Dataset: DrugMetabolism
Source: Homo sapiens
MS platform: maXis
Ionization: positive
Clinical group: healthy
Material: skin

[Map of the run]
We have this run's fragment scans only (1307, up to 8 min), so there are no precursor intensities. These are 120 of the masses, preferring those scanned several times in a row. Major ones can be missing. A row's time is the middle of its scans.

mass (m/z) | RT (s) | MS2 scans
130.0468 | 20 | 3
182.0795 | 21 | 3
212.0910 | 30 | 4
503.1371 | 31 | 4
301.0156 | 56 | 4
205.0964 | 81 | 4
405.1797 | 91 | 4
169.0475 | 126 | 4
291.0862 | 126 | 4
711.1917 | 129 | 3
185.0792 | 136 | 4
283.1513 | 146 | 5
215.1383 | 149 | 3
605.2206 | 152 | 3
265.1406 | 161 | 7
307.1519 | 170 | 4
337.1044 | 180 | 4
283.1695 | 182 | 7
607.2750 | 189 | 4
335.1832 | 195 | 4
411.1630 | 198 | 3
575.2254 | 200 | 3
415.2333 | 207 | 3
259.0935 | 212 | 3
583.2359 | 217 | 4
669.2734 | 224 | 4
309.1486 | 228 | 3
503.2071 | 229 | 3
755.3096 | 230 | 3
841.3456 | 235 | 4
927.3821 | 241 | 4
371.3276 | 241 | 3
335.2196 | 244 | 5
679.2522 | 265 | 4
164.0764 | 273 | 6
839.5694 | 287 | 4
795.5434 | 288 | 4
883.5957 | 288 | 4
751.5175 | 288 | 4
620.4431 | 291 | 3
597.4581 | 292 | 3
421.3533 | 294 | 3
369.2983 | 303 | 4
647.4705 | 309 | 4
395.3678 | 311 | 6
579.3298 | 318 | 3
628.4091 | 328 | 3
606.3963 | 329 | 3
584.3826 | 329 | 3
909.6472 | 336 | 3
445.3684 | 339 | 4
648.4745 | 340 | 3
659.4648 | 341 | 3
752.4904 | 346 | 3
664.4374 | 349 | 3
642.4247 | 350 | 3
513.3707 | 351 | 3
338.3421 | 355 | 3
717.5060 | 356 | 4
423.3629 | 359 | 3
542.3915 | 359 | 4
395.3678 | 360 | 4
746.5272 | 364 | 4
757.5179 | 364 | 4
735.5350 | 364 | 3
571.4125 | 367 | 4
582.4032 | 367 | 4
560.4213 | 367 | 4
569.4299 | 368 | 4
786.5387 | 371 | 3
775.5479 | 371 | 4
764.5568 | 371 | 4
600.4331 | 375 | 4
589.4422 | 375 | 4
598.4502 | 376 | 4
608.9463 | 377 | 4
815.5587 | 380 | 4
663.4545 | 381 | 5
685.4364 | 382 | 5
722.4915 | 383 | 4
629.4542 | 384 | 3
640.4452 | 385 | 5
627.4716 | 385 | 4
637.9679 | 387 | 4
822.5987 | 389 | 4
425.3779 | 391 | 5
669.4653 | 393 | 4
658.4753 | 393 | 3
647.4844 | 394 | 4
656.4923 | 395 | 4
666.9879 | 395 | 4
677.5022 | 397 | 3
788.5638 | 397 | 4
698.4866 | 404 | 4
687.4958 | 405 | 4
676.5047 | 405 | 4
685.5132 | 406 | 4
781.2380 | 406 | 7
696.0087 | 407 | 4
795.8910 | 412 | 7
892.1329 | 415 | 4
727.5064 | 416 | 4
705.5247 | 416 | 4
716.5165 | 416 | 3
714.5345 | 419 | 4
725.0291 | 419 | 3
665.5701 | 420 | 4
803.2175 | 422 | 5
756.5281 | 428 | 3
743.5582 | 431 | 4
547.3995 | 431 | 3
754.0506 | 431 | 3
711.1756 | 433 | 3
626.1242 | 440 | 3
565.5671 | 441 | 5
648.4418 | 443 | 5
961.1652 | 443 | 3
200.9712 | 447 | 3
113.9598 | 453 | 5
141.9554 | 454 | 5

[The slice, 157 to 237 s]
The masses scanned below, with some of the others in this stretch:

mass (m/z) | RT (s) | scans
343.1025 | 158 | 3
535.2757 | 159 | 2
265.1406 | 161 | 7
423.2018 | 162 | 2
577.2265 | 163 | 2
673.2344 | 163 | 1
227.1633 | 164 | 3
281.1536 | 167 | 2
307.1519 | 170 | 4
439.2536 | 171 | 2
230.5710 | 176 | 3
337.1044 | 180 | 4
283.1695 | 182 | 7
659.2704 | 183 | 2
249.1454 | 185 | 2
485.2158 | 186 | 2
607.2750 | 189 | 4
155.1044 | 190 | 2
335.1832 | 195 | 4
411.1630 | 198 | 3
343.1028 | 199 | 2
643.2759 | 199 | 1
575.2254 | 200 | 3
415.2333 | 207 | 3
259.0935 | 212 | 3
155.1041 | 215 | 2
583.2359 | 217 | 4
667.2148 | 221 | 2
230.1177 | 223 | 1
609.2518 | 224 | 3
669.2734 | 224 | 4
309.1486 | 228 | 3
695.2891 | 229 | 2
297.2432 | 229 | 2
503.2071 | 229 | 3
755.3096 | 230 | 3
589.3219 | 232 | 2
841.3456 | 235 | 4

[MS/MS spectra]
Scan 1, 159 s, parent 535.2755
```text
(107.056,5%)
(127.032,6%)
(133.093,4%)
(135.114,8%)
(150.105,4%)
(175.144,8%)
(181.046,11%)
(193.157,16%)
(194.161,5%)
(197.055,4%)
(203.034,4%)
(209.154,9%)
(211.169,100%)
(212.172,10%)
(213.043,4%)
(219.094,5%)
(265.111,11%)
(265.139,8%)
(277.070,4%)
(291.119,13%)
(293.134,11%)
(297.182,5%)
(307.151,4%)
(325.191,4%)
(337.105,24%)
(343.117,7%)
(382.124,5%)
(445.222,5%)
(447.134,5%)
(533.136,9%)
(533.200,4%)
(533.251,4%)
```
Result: Composition C25H43O12+; not identified further.
Peak assignments:
  m/z 193.157 C13H21O+
  m/z 203.034 C11H7O4+
  m/z 209.154 C13H21O2+
  m/z 211.169 C13H23O2+
  m/z 277.070 C14H13O6+
  m/z 291.119 C16H19O5+

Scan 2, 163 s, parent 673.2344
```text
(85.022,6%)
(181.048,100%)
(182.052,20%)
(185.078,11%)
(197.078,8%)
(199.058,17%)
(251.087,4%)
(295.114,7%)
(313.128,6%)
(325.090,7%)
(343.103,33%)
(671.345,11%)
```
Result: C30H41O17+; most likely C30H40O17 as [M+H]+. No structure assigned. Likely class: Tannins.
Peak assignments:
  m/z 181.048 C9H9O4+
  m/z 197.078 C10H13O4+
  m/z 199.058 C9H11O5+
  m/z 251.087 C20H11+
  m/z 295.114 C15H19O6+
  m/z 313.128 C15H21O7+
  m/z 325.090 C15H17O8+
  m/z 343.103 C15H19O9+

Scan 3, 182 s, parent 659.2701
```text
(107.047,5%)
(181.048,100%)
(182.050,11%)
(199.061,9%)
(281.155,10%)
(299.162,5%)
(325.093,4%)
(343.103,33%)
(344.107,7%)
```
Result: Composition C34H43O13+; not identified further.
Peak assignments:
  m/z 181.048 C9H9O4+
  m/z 199.061 C9H11O5+
  m/z 281.155 C19H21O2+
  m/z 299.162 C19H23O3+
  m/z 325.093 C15H17O8+
  m/z 343.103 C15H19O9+

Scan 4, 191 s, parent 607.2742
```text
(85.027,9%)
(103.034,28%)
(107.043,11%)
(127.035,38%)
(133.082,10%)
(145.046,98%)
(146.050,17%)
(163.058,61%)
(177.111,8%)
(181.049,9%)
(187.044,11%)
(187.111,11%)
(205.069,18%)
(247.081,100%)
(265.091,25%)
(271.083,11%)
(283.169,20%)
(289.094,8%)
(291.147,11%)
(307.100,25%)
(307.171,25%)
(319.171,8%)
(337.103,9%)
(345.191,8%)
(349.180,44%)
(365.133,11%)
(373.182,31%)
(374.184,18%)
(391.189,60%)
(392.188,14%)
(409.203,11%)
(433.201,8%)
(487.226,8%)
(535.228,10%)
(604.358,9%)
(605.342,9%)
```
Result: C31H43O12+; most likely C31H42O12 as [M+H]+. No structure assigned.
Peak assignments:
  m/z 85.027 C4H5O2+
  m/z 163.058 C6H11O5+
  m/z 177.111 C8H17O4+
  m/z 181.049 C9H9O4+
  m/z 187.044 C4H11O8+
  m/z 187.111 C13H15O+
  m/z 205.069 C8H13O6+
  m/z 247.081 C10H15O7+
  m/z 265.091 C10H17O8+
  m/z 271.083 C12H15O7+
  m/z 283.169 C19H23O2+
  m/z 307.100 C12H19O9+
  m/z 345.191 C17H29O7+
  m/z 373.182 C18H29O8+
  m/z 433.201 C20H33O10+
  m/z 487.226 C27H35O8+
  m/z 535.228 C31H35O8+

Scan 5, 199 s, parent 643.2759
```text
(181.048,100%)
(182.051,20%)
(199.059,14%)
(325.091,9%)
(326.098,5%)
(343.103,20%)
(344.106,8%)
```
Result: C34H43O12+; most likely C34H42O12 as [M+H]+. No structure assigned. Likely class: Tannins.
Peak assignments:
  m/z 181.048 C9H9O4+
  m/z 199.059 C9H11O5+
  m/z 325.091 C15H17O8+
  m/z 343.103 C15H19O9+
Possible structures for C34H42O12 [M+H]+ (probability):
  COc1cc(C(=O)OCC2OC(OC(CCCCc3ccc(O)cc3)CCc3ccc(O)cc3)C(O)C(O)C2O)cc(OC)c1O (in silico) 0.14
  COc1cc(C(=O)OCC2OC(Oc3ccc(CCCCC(O)CCc4ccc(O)cc4)cc3)C(O)C(O)C2O)cc(OC)c1O (in silico) 0.03
  other 0.83

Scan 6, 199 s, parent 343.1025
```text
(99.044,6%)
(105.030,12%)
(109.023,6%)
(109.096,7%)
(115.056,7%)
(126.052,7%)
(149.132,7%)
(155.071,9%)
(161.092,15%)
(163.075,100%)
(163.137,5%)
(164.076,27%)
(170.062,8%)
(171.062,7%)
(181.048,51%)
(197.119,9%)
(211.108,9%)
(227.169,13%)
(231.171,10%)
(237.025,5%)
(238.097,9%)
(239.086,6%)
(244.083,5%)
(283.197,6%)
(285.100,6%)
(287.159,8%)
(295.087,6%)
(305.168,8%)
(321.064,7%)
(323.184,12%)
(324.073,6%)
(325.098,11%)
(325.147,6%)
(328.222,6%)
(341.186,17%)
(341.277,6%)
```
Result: Best ion formula, uncertain: C15H19O9+. Possibly formed in the source.
Peak assignments:
  m/z 99.044 C5H7O2+
  m/z 149.132 C11H17+
  m/z 155.071 C8H11O3+
  m/z 163.075 C10H11O2+
  m/z 181.048 C9H9O4+
  m/z 237.025 C7H9O9+

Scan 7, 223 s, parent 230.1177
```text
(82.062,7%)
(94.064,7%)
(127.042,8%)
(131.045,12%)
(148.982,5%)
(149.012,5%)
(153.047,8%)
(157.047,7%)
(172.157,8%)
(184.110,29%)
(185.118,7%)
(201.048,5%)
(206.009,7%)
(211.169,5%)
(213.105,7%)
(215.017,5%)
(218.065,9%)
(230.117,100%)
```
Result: Best ion formula, uncertain: C14H16NO2+.

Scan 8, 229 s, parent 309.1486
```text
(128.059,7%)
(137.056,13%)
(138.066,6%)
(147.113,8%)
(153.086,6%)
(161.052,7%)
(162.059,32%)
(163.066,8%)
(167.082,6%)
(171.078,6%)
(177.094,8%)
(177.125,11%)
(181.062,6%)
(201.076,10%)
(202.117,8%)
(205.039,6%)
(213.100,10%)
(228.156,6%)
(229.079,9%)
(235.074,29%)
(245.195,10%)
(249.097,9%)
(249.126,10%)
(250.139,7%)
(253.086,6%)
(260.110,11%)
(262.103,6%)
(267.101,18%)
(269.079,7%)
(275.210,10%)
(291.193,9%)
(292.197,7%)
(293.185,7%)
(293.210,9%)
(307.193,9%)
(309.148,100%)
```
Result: Composition C20H21O3+; not identified further. A better scan would help confirm this.

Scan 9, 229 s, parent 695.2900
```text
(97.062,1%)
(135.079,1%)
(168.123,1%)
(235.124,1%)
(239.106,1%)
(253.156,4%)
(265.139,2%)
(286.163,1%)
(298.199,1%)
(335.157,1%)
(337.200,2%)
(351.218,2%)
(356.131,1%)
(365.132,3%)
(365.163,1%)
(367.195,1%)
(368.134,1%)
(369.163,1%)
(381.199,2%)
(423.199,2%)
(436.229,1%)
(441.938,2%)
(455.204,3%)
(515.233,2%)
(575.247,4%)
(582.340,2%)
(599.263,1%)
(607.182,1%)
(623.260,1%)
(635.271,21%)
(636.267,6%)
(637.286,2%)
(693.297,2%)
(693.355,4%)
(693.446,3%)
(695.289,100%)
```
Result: Best ion formula, uncertain: C32H48NaO15+.
Peak assignments:
  m/z 97.062 C4H10NaO+
  m/z 239.106 C16H15O2+
  m/z 265.139 C13H22NaO4+
  m/z 335.157 C20H24NaO3+
  m/z 351.218 C20H31O5+
  m/z 367.195 C16H31O9+
  m/z 381.199 C22H30NaO4+
  m/z 623.260 C29H44NaO13+ (loss of C3H4O2)
  m/z 695.289 precursor

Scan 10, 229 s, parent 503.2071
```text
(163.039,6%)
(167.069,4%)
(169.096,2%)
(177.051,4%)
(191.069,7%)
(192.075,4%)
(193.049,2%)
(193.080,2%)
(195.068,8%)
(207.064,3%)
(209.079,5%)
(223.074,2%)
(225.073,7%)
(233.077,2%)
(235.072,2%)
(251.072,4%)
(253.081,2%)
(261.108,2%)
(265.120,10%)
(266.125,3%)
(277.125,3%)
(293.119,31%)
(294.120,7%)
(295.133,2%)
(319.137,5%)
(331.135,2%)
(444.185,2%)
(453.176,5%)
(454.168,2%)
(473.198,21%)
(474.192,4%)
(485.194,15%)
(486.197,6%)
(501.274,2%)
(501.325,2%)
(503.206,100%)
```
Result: Neutral losses: H2O to 485.194, CH2O to 473.198.

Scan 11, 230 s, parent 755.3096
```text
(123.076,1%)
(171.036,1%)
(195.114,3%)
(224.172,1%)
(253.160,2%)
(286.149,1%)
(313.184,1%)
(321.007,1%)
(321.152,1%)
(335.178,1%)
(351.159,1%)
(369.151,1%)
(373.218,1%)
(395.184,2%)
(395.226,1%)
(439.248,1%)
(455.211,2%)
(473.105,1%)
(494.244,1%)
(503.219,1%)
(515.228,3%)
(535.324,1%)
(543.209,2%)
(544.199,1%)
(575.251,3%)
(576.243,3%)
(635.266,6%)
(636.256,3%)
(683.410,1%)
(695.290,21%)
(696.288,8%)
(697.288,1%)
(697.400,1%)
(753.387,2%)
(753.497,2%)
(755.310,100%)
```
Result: Best ion formula, uncertain: C34H52NaO17+.
Peak assignments:
  m/z 123.076 C6H12NaO+
  m/z 313.184 C13H29O8+
  m/z 395.226 C18H35O9+
  m/z 473.105 C14H26NaO16+
  m/z 503.219 C25H36NaO9+
  m/z 543.209 C25H35O13+
  m/z 755.310 precursor

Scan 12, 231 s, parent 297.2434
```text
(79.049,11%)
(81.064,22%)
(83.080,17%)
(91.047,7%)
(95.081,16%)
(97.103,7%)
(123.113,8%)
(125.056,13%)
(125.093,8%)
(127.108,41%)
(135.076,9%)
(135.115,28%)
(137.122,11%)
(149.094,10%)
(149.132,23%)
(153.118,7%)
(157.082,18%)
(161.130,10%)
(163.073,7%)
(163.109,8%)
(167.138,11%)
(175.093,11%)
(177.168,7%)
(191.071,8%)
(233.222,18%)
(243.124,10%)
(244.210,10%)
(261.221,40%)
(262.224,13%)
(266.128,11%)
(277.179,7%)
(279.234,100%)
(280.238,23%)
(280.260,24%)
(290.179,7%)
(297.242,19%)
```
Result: Best ion formula, uncertain: C18H33O3+.

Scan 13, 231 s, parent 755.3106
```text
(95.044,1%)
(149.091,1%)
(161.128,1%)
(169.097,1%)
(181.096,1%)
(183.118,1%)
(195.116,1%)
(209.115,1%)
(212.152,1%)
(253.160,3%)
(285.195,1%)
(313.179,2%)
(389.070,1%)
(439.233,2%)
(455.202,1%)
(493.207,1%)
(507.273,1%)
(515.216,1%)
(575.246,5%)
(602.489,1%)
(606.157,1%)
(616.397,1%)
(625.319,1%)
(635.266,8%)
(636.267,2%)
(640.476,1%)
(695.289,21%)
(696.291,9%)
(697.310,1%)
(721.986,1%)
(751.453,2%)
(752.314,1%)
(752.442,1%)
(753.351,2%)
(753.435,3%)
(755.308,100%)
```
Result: Best ion formula, uncertain: C34H52NaO17+. A better scan would help confirm this.
Peak assignments:
  m/z 253.160 C18H21O+
  m/z 439.233 C23H35O8+
  m/z 455.202 C24H32NaO7+
  m/z 575.246 C28H40NaO11+
  m/z 697.310 C34H49O15+
  m/z 755.308 precursor

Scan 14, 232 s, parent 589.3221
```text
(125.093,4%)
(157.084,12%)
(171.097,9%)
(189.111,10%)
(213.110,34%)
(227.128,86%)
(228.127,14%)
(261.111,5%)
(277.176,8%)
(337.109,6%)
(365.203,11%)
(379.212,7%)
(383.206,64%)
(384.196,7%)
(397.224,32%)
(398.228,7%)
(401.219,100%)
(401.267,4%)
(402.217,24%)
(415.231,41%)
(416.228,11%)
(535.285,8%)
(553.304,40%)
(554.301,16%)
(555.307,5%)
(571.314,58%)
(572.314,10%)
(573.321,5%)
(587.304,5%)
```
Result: Best ion formula, uncertain: C29H49O12+.
Peak assignments:
  m/z 157.084 C8H13O3+
  m/z 189.111 C9H17O4+
  m/z 213.110 C11H17O4+
  m/z 227.128 C12H19O4+
  m/z 261.111 C15H17O4+
  m/z 277.176 C17H25O3+
  m/z 337.109 C13H21O10+
  m/z 379.212 C21H31O6+
  m/z 383.206 C20H31O7+
  m/z 397.224 C21H33O7+
  m/z 401.219 C20H33O8+
  m/z 415.231 C21H35O8+
  m/z 535.285 C29H43O9+ (loss of 3 H2O)
  m/z 553.304 C29H45O10+ (loss of 2 H2O)
  m/z 571.314 C29H47O11+ (loss of H2O)

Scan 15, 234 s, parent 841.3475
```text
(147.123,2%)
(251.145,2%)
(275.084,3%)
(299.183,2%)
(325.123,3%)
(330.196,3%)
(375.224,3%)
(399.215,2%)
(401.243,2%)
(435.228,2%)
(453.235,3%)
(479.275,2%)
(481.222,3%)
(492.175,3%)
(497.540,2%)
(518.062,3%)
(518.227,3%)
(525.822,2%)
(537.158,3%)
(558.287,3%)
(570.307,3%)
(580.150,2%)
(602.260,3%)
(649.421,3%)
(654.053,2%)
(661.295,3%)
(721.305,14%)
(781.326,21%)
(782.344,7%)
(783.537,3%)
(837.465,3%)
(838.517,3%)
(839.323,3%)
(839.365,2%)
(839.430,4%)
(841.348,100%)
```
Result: Neutral losses: C2H4O2 to 781.326. Small ions: 147.123 C5H15N4O+.

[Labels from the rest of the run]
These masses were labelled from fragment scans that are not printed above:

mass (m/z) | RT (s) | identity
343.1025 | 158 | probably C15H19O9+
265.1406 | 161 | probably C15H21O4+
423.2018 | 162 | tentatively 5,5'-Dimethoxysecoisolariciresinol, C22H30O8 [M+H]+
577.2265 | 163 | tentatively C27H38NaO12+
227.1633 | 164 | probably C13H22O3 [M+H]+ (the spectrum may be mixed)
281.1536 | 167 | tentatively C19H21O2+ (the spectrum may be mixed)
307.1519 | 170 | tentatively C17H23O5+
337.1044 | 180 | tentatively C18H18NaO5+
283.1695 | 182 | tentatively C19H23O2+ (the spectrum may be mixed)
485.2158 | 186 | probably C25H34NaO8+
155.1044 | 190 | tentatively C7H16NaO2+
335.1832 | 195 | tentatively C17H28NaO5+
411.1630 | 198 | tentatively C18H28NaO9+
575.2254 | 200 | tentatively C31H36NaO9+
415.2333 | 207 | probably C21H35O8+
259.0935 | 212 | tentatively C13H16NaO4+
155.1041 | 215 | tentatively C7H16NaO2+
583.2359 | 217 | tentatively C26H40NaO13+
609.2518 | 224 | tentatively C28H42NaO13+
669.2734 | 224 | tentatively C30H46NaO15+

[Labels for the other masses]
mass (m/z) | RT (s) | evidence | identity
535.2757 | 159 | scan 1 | C25H43O12+
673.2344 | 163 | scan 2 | probably C30H40O17 [M+H]+
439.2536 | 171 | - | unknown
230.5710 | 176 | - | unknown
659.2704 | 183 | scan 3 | C34H43O13+
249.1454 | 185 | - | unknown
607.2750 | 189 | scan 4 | probably C31H42O12 [M+H]+
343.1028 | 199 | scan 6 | tentatively C15H19O9+
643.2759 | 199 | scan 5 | probably C34H42O12 [M+H]+
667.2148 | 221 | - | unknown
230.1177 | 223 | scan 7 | tentatively C14H16NO2+
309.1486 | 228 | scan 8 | probably C20H21O3+
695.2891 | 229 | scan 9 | tentatively C32H48NaO15+
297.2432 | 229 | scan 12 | tentatively C18H33O3+
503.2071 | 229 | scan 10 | unknown
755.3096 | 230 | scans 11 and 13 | tentatively C34H52NaO17+
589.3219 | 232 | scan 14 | tentatively C29H49O12+
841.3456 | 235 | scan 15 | unknown